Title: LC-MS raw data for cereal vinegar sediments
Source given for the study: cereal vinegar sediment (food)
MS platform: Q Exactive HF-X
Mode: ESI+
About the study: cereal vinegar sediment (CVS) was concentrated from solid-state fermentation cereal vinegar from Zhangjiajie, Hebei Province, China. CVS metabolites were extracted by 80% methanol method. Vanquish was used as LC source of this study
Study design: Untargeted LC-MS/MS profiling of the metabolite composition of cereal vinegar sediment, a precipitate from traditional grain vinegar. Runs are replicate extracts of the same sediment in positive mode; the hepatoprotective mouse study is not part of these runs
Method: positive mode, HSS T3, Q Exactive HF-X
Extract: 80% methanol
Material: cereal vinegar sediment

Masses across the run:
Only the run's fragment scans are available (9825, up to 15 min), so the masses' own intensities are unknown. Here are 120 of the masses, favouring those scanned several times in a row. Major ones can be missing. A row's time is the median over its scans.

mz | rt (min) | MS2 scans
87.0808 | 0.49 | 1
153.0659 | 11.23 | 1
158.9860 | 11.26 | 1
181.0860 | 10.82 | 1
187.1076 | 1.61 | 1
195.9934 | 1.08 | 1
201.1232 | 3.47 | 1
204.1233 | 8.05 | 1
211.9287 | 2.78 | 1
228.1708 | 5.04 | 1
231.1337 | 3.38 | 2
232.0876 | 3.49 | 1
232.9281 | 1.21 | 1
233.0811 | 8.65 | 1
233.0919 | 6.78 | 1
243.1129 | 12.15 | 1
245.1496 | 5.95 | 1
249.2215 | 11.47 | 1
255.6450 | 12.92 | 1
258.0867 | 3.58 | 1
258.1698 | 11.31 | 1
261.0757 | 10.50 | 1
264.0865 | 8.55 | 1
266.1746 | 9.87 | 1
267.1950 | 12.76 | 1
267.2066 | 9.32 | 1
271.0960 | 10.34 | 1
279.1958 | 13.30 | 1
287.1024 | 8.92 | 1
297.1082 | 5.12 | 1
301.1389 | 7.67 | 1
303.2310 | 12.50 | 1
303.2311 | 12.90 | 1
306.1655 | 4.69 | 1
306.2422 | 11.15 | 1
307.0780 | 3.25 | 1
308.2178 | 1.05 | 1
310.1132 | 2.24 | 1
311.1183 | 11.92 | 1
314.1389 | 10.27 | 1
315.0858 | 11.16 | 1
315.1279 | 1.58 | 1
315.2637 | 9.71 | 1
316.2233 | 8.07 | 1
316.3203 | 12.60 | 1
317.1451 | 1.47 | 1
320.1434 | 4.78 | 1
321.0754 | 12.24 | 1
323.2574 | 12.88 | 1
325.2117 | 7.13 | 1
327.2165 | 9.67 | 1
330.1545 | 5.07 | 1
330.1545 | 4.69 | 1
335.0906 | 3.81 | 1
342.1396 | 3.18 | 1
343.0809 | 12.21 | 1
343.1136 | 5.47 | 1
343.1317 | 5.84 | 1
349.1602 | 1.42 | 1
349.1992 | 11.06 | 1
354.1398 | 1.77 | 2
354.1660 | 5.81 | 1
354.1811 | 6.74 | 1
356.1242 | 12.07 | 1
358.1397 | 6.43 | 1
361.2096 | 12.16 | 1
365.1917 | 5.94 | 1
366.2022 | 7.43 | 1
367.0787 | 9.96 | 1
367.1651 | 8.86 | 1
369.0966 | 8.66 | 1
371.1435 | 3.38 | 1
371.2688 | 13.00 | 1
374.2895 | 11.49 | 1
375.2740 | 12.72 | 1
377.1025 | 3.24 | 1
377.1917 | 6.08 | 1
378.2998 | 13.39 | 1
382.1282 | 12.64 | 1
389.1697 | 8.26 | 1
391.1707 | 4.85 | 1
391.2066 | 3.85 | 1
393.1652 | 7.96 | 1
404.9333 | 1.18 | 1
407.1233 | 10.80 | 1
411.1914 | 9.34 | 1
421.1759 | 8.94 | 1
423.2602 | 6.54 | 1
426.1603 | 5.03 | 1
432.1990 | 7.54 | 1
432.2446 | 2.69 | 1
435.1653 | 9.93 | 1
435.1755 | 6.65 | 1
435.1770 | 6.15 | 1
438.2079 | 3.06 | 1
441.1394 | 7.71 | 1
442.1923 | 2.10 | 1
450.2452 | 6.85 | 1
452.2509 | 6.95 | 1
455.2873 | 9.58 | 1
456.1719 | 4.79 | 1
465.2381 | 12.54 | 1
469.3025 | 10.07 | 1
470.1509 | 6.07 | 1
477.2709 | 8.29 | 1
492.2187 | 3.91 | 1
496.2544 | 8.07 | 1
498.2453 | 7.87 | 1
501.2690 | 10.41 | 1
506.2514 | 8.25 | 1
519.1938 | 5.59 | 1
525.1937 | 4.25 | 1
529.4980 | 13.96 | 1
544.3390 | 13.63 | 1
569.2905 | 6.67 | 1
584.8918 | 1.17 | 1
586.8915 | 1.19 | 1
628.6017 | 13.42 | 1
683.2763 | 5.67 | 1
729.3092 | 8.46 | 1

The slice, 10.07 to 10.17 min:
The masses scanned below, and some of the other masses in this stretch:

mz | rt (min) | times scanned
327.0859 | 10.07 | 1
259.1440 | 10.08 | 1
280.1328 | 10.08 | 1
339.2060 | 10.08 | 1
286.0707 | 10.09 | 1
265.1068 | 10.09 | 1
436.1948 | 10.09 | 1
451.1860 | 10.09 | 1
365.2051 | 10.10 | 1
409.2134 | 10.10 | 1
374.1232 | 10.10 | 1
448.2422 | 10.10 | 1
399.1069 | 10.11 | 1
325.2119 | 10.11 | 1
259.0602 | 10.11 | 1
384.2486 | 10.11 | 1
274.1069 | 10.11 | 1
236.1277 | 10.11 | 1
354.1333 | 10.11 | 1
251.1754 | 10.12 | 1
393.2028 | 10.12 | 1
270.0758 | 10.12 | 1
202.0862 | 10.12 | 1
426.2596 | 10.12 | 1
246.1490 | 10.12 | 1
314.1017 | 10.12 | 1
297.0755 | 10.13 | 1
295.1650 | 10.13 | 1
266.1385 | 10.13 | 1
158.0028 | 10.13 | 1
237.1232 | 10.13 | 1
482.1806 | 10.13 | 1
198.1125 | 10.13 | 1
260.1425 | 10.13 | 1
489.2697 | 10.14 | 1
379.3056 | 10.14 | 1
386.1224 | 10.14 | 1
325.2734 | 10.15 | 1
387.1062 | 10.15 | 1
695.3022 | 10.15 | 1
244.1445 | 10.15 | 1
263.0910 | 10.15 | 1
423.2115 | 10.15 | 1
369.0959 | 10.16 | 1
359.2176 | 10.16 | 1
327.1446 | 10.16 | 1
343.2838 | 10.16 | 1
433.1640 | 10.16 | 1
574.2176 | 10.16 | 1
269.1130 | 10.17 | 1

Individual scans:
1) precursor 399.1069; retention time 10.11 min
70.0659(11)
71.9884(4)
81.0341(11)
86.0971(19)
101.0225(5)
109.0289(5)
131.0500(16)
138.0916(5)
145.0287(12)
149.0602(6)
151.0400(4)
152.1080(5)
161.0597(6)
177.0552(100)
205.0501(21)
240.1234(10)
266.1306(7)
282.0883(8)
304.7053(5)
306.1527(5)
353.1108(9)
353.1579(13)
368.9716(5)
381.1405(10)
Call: Low-mass fragments fit 86.0971 C5H12N+, 81.0341 C5H5O+, 70.0659 C4H8N+.

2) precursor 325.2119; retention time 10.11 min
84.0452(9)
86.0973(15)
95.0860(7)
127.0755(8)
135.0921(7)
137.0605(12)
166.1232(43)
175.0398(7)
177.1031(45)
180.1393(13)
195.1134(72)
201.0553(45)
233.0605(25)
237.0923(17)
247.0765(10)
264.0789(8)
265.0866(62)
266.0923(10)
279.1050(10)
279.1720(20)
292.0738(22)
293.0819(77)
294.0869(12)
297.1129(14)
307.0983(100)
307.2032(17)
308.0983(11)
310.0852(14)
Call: Best ion formula, uncertain: C17H29N2O4+. This ion alone may not settle the call. Much of the strong signal is not assigned to this ion.

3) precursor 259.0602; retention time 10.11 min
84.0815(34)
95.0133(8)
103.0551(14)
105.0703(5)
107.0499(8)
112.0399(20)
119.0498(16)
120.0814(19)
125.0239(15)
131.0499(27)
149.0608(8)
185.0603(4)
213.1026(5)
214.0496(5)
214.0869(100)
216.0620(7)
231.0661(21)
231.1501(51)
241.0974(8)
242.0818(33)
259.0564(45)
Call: Precursor loses CO to 231.0661. Low-mass fragments fit 125.0239 C6H5O3+, 112.0399 C5H6NO2+, 107.0499 C7H7O+, 103.0551 C8H7+, 95.0133 C5H3O2+, 84.0815 C5H10N+.

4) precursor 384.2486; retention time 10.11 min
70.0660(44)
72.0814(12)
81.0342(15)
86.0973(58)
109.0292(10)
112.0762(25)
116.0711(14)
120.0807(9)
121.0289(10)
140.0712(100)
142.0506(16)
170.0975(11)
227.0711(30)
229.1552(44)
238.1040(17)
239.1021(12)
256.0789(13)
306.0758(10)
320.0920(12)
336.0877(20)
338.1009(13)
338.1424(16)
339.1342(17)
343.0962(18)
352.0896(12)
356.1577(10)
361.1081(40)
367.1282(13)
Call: C19H34N3O5+; most likely C19H33N3O5 as [M+H]+. No structure assigned. Estimated probability 0.96.
Peak formulas, by exact mass:
  70.0660 C4H8N+
  72.0814 C4H10N+
  81.0342 C5H5O+
  86.0973 C5H12N+
  109.0292 C6H5O2+
  112.0762 C6H10NO+
  116.0711 C5H10NO2+
  120.0807 C8H10N+
  121.0289 C7H5O2+
  140.0712 C7H10NO2+
  142.0506 C6H8NO3+
  170.0975 C12H12N+
  229.1552 C11H21N2O3+

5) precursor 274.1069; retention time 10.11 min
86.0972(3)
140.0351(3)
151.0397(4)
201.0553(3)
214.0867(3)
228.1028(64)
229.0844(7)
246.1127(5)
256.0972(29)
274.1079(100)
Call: Composition C15H16NO4+; not identified further. Estimated probability 0.97.
Peak formulas, by exact mass:
  140.0351 C6H6NO3+
  151.0397 C8H7O3+
  201.0553 C12H9O3+ loss of C3H7NO
  214.0867 C13H12NO2+ loss of C2H4O2
  228.1028 C14H14NO2+ loss of CH2O2
  246.1127 C14H16NO3+ loss of CO
  256.0972 C15H14NO3+ loss of H2O
  274.1079 C15H16NO4+ precursor

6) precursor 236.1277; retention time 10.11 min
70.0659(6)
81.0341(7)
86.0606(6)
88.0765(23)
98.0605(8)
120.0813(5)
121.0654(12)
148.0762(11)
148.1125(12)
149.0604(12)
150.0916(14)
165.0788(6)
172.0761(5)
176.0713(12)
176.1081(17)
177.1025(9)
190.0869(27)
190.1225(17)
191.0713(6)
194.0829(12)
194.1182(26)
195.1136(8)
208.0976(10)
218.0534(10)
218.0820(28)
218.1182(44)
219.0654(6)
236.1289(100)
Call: Composition C13H18NO3+; not identified further. Estimated probability 0.99.
Peak formulas, by exact mass:
  70.0659 C4H8N+
  81.0341 C5H5O+
  86.0606 C4H8NO+
  88.0765 C4H10NO+
  98.0605 C5H8NO+
  120.0813 C8H10N+
  121.0654 C8H9O+
  148.0762 C9H10NO+ loss of C4H8O2
  148.1125 C10H14N+ loss of C3H4O3
  149.0604 C9H9O2+ loss of C4H9NO
  150.0916 C9H12NO+ loss of C4H6O2
  165.0788 C9H11NO2+•
  172.0761 C11H10NO+
  176.0713 C10H10NO2+ loss of C3H8O
  176.1081 C11H14NO+ loss of C2H4O2
  190.0869 C11H12NO2+ loss of C2H6O
  191.0713 C11H11O3+ loss of C2H7N
  194.0829 C10H12NO3+ loss of C3H6
  194.1182 C11H16NO2+ loss of C2H2O
  208.0976 C11H14NO3+ loss of C2H4
  218.1182 C13H16NO2+ loss of H2O
  236.1289 C13H18NO3+ precursor

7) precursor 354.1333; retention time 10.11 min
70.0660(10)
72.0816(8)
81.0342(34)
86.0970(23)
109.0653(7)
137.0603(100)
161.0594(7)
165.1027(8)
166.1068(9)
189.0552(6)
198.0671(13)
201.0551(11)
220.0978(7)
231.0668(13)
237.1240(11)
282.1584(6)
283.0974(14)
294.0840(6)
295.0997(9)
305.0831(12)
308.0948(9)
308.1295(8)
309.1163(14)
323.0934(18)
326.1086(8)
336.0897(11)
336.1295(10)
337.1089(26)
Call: Composition C20H20NO5+; not identified further. Estimated probability 0.99.
Peak formulas, by exact mass:
  70.0660 C4H8N+
  72.0816 C4H10N+
  81.0342 C5H5O+
  86.0970 C5H12N+
  109.0653 C7H9O+
  137.0603 C8H9O2+
  189.0552 C11H9O3+
  201.0551 C12H9O3+
  220.0978 C12H14NO3+
  231.0668 C13H11O4+
  283.0974 C17H15O4+ loss of C3H5NO
  305.0831 C19H13O4+
  308.1295 C19H18NO3+ loss of CH2O2
  323.0934 C19H15O5+ loss of CH5N
  337.1089 C20H17O5+ loss of NH3

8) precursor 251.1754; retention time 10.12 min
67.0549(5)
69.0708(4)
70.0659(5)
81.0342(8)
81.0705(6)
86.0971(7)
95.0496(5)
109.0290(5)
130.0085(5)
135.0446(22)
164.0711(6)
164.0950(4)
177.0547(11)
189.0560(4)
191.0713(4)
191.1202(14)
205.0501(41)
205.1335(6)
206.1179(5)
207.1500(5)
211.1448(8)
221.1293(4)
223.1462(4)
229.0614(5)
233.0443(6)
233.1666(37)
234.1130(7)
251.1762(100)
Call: Precursor loses H2O to 233.1666, C2H4 to 223.1462, C2H7N to 206.1179, C2H6O to 205.1335. Low-mass fragments fit 109.0290 C6H5O2+, 95.0496 C6H7O+, 86.0971 C5H12N+, 81.0705 C6H9+, 81.0342 C5H5O+, 70.0659 C4H8N+, 69.0708 C5H9+, 67.0549 C5H7+.

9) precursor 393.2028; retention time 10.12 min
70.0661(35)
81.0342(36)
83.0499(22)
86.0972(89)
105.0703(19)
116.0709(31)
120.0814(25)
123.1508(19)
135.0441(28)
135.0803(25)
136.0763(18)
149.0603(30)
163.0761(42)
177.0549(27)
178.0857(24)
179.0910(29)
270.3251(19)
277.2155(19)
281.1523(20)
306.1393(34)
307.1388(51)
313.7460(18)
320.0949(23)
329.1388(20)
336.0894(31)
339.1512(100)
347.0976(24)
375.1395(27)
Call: Low-mass fragments fit 136.0763 C8H10NO+, 120.0814 C8H10N+, 116.0709 C5H10NO2+, 105.0703 C8H9+, 86.0972 C5H12N+, 83.0499 C5H7O+, 81.0342 C5H5O+, 70.0661 C4H8N+.

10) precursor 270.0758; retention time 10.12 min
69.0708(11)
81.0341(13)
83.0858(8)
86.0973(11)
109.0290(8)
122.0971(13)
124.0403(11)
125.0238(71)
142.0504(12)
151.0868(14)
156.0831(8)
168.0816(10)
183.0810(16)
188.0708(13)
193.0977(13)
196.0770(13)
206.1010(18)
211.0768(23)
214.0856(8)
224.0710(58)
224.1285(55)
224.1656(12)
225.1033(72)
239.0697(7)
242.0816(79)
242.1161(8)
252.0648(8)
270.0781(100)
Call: C15H12NO4+; most likely C15H11NO4 as [M+H]+. No structure assigned. Estimated probability 0.77.
Peak formulas, by exact mass:
  81.0341 C5H5O+
  109.0290 C6H5O2+
  124.0403 C6H6NO2+
  125.0238 C6H5O3+
  168.0816 C12H10N+
  183.0810 C13H11O+ loss of C2HNO3
  188.0708 C11H10NO2+ loss of C4H2O2
  196.0770 C13H10NO+ loss of C2H2O3
  211.0768 C14H11O2+ loss of CHNO2
  224.0710 C14H10NO2+ loss of CH2O2
  242.0816 C14H12NO3+ loss of CO
  270.0781 C15H12NO4+ precursor
Possible structures for C15H11NO4 [M+H]+ (probability):
  5-[(3-formylindol-1-yl)methyl]furan-2-carboxylic acid, O=Cc1cn(Cc2ccc(C(=O)O)o2)c2ccccc12 0.20
  Cn1cc(C2=C(O)C(=O)C=C(O)C2=O)c2ccccc21 0.09
  Cc1cccc2[nH]cc(C3=C(O)C(=O)C=C(O)C3=O)c12 0.06
  other 0.65

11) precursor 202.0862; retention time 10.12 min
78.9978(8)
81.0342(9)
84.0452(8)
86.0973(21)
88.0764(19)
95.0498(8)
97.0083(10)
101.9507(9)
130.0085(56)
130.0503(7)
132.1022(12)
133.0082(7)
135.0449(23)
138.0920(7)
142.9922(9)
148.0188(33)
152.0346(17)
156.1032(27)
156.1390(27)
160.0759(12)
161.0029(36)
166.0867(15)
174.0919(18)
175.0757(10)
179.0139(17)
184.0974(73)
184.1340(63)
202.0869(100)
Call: Best ion formula, uncertain: C12H12NO2+. May be an in-source fragment.

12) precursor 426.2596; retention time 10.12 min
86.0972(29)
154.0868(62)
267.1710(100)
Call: Candidate ion formulas, none certain: C21H36N3O6+, score 0.73. If right, neutral C21H35N3O6, [M+H]+. Assuming C21H36N3O6+: fragments: 267.1710 C14H23N2O3+, 154.0868 C8H12NO2+, 86.0972 C5H12N+.

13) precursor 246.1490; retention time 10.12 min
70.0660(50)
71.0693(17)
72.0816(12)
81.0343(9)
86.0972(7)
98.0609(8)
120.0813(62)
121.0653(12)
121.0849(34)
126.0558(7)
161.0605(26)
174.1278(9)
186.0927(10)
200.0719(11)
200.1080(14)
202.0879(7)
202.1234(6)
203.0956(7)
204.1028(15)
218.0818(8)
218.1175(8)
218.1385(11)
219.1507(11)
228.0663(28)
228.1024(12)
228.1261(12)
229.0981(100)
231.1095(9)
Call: Best ion formula, uncertain: C15H20NO2+.

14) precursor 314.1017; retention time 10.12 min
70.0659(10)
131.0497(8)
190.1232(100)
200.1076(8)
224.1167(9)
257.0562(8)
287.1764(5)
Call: Best ion formula, uncertain: C17H16NO5+. This ion alone may not settle the call.

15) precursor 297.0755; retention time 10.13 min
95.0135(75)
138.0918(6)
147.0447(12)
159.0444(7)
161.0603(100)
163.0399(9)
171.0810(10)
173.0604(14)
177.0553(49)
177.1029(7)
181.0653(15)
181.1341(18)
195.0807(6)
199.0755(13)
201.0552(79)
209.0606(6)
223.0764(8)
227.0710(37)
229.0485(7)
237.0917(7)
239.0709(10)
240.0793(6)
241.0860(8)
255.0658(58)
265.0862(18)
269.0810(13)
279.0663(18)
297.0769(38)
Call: Composition C17H13O5+; not identified further. Estimated probability 1.00.
Peak formulas, by exact mass:
  95.0135 C5H3O2+
  147.0447 C9H7O2+
  159.0444 C10H7O2+
  161.0603 C10H9O2+
  163.0399 C9H7O3+
  173.0604 C11H9O2+
  177.0553 C10H9O3+
  181.0653 C13H9O+
  195.0807 C14H11O+
  199.0755 C13H11O2+ loss of C4H2O3
  201.0552 C12H9O3+ loss of C5H4O2
  209.0606 C14H9O2+ loss of C3H4O3
  223.0764 C15H11O2+ loss of C2H2O3
  227.0710 C14H11O3+ loss of C3H2O2
  239.0709 C15H11O3+ loss of C2H2O2
  255.0658 C15H11O4+ loss of C2H2O
  269.0810 C16H13O4+ loss of CO
  279.0663 C17H11O4+ loss of H2O
  297.0769 C17H13O5+ precursor

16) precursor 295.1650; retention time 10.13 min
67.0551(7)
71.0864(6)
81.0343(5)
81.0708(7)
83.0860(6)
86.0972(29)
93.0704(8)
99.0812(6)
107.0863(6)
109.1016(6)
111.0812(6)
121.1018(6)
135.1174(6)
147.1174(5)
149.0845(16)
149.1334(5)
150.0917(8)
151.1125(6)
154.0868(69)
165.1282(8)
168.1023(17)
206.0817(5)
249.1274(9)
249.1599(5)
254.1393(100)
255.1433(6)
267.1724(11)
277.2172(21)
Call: Best ion formula, uncertain: C15H23N2O4+. Estimated probability 0.56.
Peak formulas, by exact mass:
  67.0551 C5H7+
  71.0864 C5H11+
  81.0343 C5H5O+
  81.0708 C6H9+
  83.0860 C6H11+
  86.0972 C5H12N+
  93.0704 C7H9+
  99.0812 C6H11O+
  107.0863 C8H11+
  109.1016 C8H13+
  111.0812 C7H11O+
  121.1018 C9H13+
  135.1174 C10H15+
  147.1174 C11H15+
  149.0845 C9H11NO+•
  149.1334 C11H17+
  150.0917 C9H12NO+
  151.1125 C10H15O+
  154.0868 C8H12NO2+
  165.1282 C11H17O+
  168.1023 C9H14NO2+
  206.0817 C11H12NO3+ loss of C4H11NO
  249.1599 C14H21N2O2+ loss of CH2O2
  254.1393 C13H20NO4+ loss of C2H3N
  267.1724 C14H23N2O3+ loss of CO

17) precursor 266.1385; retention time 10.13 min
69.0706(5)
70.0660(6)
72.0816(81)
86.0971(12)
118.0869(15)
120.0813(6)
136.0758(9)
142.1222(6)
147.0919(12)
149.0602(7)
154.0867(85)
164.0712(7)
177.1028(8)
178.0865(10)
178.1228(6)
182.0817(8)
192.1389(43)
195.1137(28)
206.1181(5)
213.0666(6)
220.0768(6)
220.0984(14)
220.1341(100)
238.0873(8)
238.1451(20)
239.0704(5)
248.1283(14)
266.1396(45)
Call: Composition C14H20NO4+; not identified further. Estimated probability 1.00. Class: Carboxylic acids and derivatives.
Peak formulas, by exact mass:
  69.0706 C5H9+
  70.0660 C4H8N+
  72.0816 C4H10N+
  86.0971 C5H12N+
  118.0869 C5H12NO2+
  120.0813 C8H10N+
  136.0758 C8H10NO+
  149.0602 C9H9O2+
  154.0867 C8H12NO2+
  164.0712 C9H10NO2+
  178.0865 C10H12NO2+ loss of C4H8O2
  178.1228 C11H16NO+ loss of C3H4O3
  182.0817 C9H12NO3+ loss of C5H8O
  192.1389 C12H18NO+ loss of C2H2O3
  206.1181 C12H16NO2+ loss of C2H4O2
  220.0984 C12H14NO3+ loss of C2H6O
  220.1341 C13H18NO2+ loss of CH2O2
  238.1451 C13H20NO3+ loss of CO
  248.1283 C14H18NO3+ loss of H2O
  266.1396 C14H20NO4+ precursor

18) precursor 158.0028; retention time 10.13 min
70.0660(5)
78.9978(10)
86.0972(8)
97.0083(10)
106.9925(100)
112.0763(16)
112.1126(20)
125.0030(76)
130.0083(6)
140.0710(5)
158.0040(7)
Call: Unassigned.

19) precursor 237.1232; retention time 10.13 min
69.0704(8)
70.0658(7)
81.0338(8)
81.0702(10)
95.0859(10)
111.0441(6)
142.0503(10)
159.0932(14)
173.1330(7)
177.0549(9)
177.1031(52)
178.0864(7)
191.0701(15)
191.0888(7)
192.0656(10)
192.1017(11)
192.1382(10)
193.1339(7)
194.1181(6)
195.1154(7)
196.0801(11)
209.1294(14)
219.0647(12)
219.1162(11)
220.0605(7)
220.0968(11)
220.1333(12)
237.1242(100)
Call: Composition C12H17N2O3+; not identified further. Estimated probability 0.97.
Peak formulas, by exact mass:
  69.0704 C5H9+
  70.0658 C4H8N+
  81.0338 C5H5O+
  81.0702 C6H9+
  95.0859 C7H11+
  111.0441 C6H7O2+
  142.0503 C6H8NO3+ loss of C6H9N
  159.0932 C10H11N2+ loss of C2H6O3
  177.0549 C10H9O3+ loss of C2H8N2
  177.1031 C10H13N2O+ loss of C2H4O2
  178.0864 C10H12NO2+ loss of C2H5NO
  192.0656 C10H10NO3+ loss of C2H7N
  193.1339 C11H17N2O+ loss of CO2
  194.1181 C11H16NO2+ loss of HNCO
  209.1294 C11H17N2O2+ loss of CO
  237.1242 C12H17N2O3+ precursor

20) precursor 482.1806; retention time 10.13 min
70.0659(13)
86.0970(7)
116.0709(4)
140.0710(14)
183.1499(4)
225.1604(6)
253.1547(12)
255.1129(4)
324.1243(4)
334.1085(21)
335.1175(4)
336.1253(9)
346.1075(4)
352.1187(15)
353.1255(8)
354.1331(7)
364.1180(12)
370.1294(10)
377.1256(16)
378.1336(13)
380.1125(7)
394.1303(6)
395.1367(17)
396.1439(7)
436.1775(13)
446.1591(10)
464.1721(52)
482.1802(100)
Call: Precursor loses H2O to 464.1721, CH2O2 to 436.1775, C6H10O4 to 336.1253. Low-mass fragments fit 140.0710 C7H10NO2+, 116.0709 C5H10NO2+, 86.0970 C5H12N+, 70.0659 C4H8N+.

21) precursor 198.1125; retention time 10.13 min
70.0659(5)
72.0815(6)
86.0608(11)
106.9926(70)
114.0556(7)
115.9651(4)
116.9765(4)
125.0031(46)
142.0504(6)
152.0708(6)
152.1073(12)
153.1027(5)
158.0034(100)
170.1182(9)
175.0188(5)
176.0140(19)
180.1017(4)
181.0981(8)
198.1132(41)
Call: Best ion formula, uncertain: C10H16NO3+. This spectrum alone may not be enough to confirm it.

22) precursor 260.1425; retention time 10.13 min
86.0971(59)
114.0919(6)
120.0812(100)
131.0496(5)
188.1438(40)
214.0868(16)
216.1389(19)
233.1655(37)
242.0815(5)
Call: Low-mass fragments fit 120.0812 C8H10N+, 114.0919 C6H12NO+, 86.0971 C5H12N+. Candidate ion formulas, none certain: C19H18N+, score 0.36.

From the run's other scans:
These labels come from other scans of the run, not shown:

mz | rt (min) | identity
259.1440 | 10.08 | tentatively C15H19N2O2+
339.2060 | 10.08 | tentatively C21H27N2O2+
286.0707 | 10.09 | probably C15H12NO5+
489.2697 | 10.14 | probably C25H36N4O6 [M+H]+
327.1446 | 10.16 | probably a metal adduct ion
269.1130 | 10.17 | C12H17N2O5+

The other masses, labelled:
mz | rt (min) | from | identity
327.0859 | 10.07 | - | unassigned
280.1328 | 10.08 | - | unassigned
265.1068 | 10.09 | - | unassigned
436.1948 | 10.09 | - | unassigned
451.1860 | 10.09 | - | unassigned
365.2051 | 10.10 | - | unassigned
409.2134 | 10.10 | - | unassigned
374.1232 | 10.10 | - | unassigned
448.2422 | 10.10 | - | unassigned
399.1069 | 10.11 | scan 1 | unassigned
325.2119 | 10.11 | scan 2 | tentatively C17H29N2O4+ (the spectrum may be mixed)
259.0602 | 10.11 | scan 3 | unassigned
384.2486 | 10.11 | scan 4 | probably C19H33N3O5 [M+H]+
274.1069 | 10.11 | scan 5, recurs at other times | C15H16NO4+ (perhaps background, or a peak's tail)
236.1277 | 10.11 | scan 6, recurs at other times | C13H18NO3+ (perhaps background, or a peak's tail)
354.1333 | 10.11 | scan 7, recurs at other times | C20H20NO5+ (perhaps background, or a peak's tail)
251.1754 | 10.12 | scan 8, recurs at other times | unassigned (perhaps background, or a peak's tail)
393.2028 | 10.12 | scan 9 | unassigned
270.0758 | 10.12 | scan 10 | probably C15H11NO4 [M+H]+
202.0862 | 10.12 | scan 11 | tentatively C12H12NO2+
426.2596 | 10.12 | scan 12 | unassigned
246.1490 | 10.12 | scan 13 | tentatively C15H20NO2+
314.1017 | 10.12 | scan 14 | tentatively C17H16NO5+
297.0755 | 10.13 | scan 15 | C17H13O5+
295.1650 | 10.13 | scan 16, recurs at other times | tentatively C15H23N2O4+ (perhaps background, or a peak's tail)
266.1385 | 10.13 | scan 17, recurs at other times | C14H20NO4+ (perhaps background, or a peak's tail)
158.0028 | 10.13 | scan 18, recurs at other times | unassigned (perhaps background, or a peak's tail)
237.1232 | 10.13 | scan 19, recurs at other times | C12H17N2O3+ (perhaps background, or a peak's tail)
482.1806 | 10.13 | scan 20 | unassigned
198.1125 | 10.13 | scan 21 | tentatively C10H16NO3+
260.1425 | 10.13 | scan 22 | unassigned
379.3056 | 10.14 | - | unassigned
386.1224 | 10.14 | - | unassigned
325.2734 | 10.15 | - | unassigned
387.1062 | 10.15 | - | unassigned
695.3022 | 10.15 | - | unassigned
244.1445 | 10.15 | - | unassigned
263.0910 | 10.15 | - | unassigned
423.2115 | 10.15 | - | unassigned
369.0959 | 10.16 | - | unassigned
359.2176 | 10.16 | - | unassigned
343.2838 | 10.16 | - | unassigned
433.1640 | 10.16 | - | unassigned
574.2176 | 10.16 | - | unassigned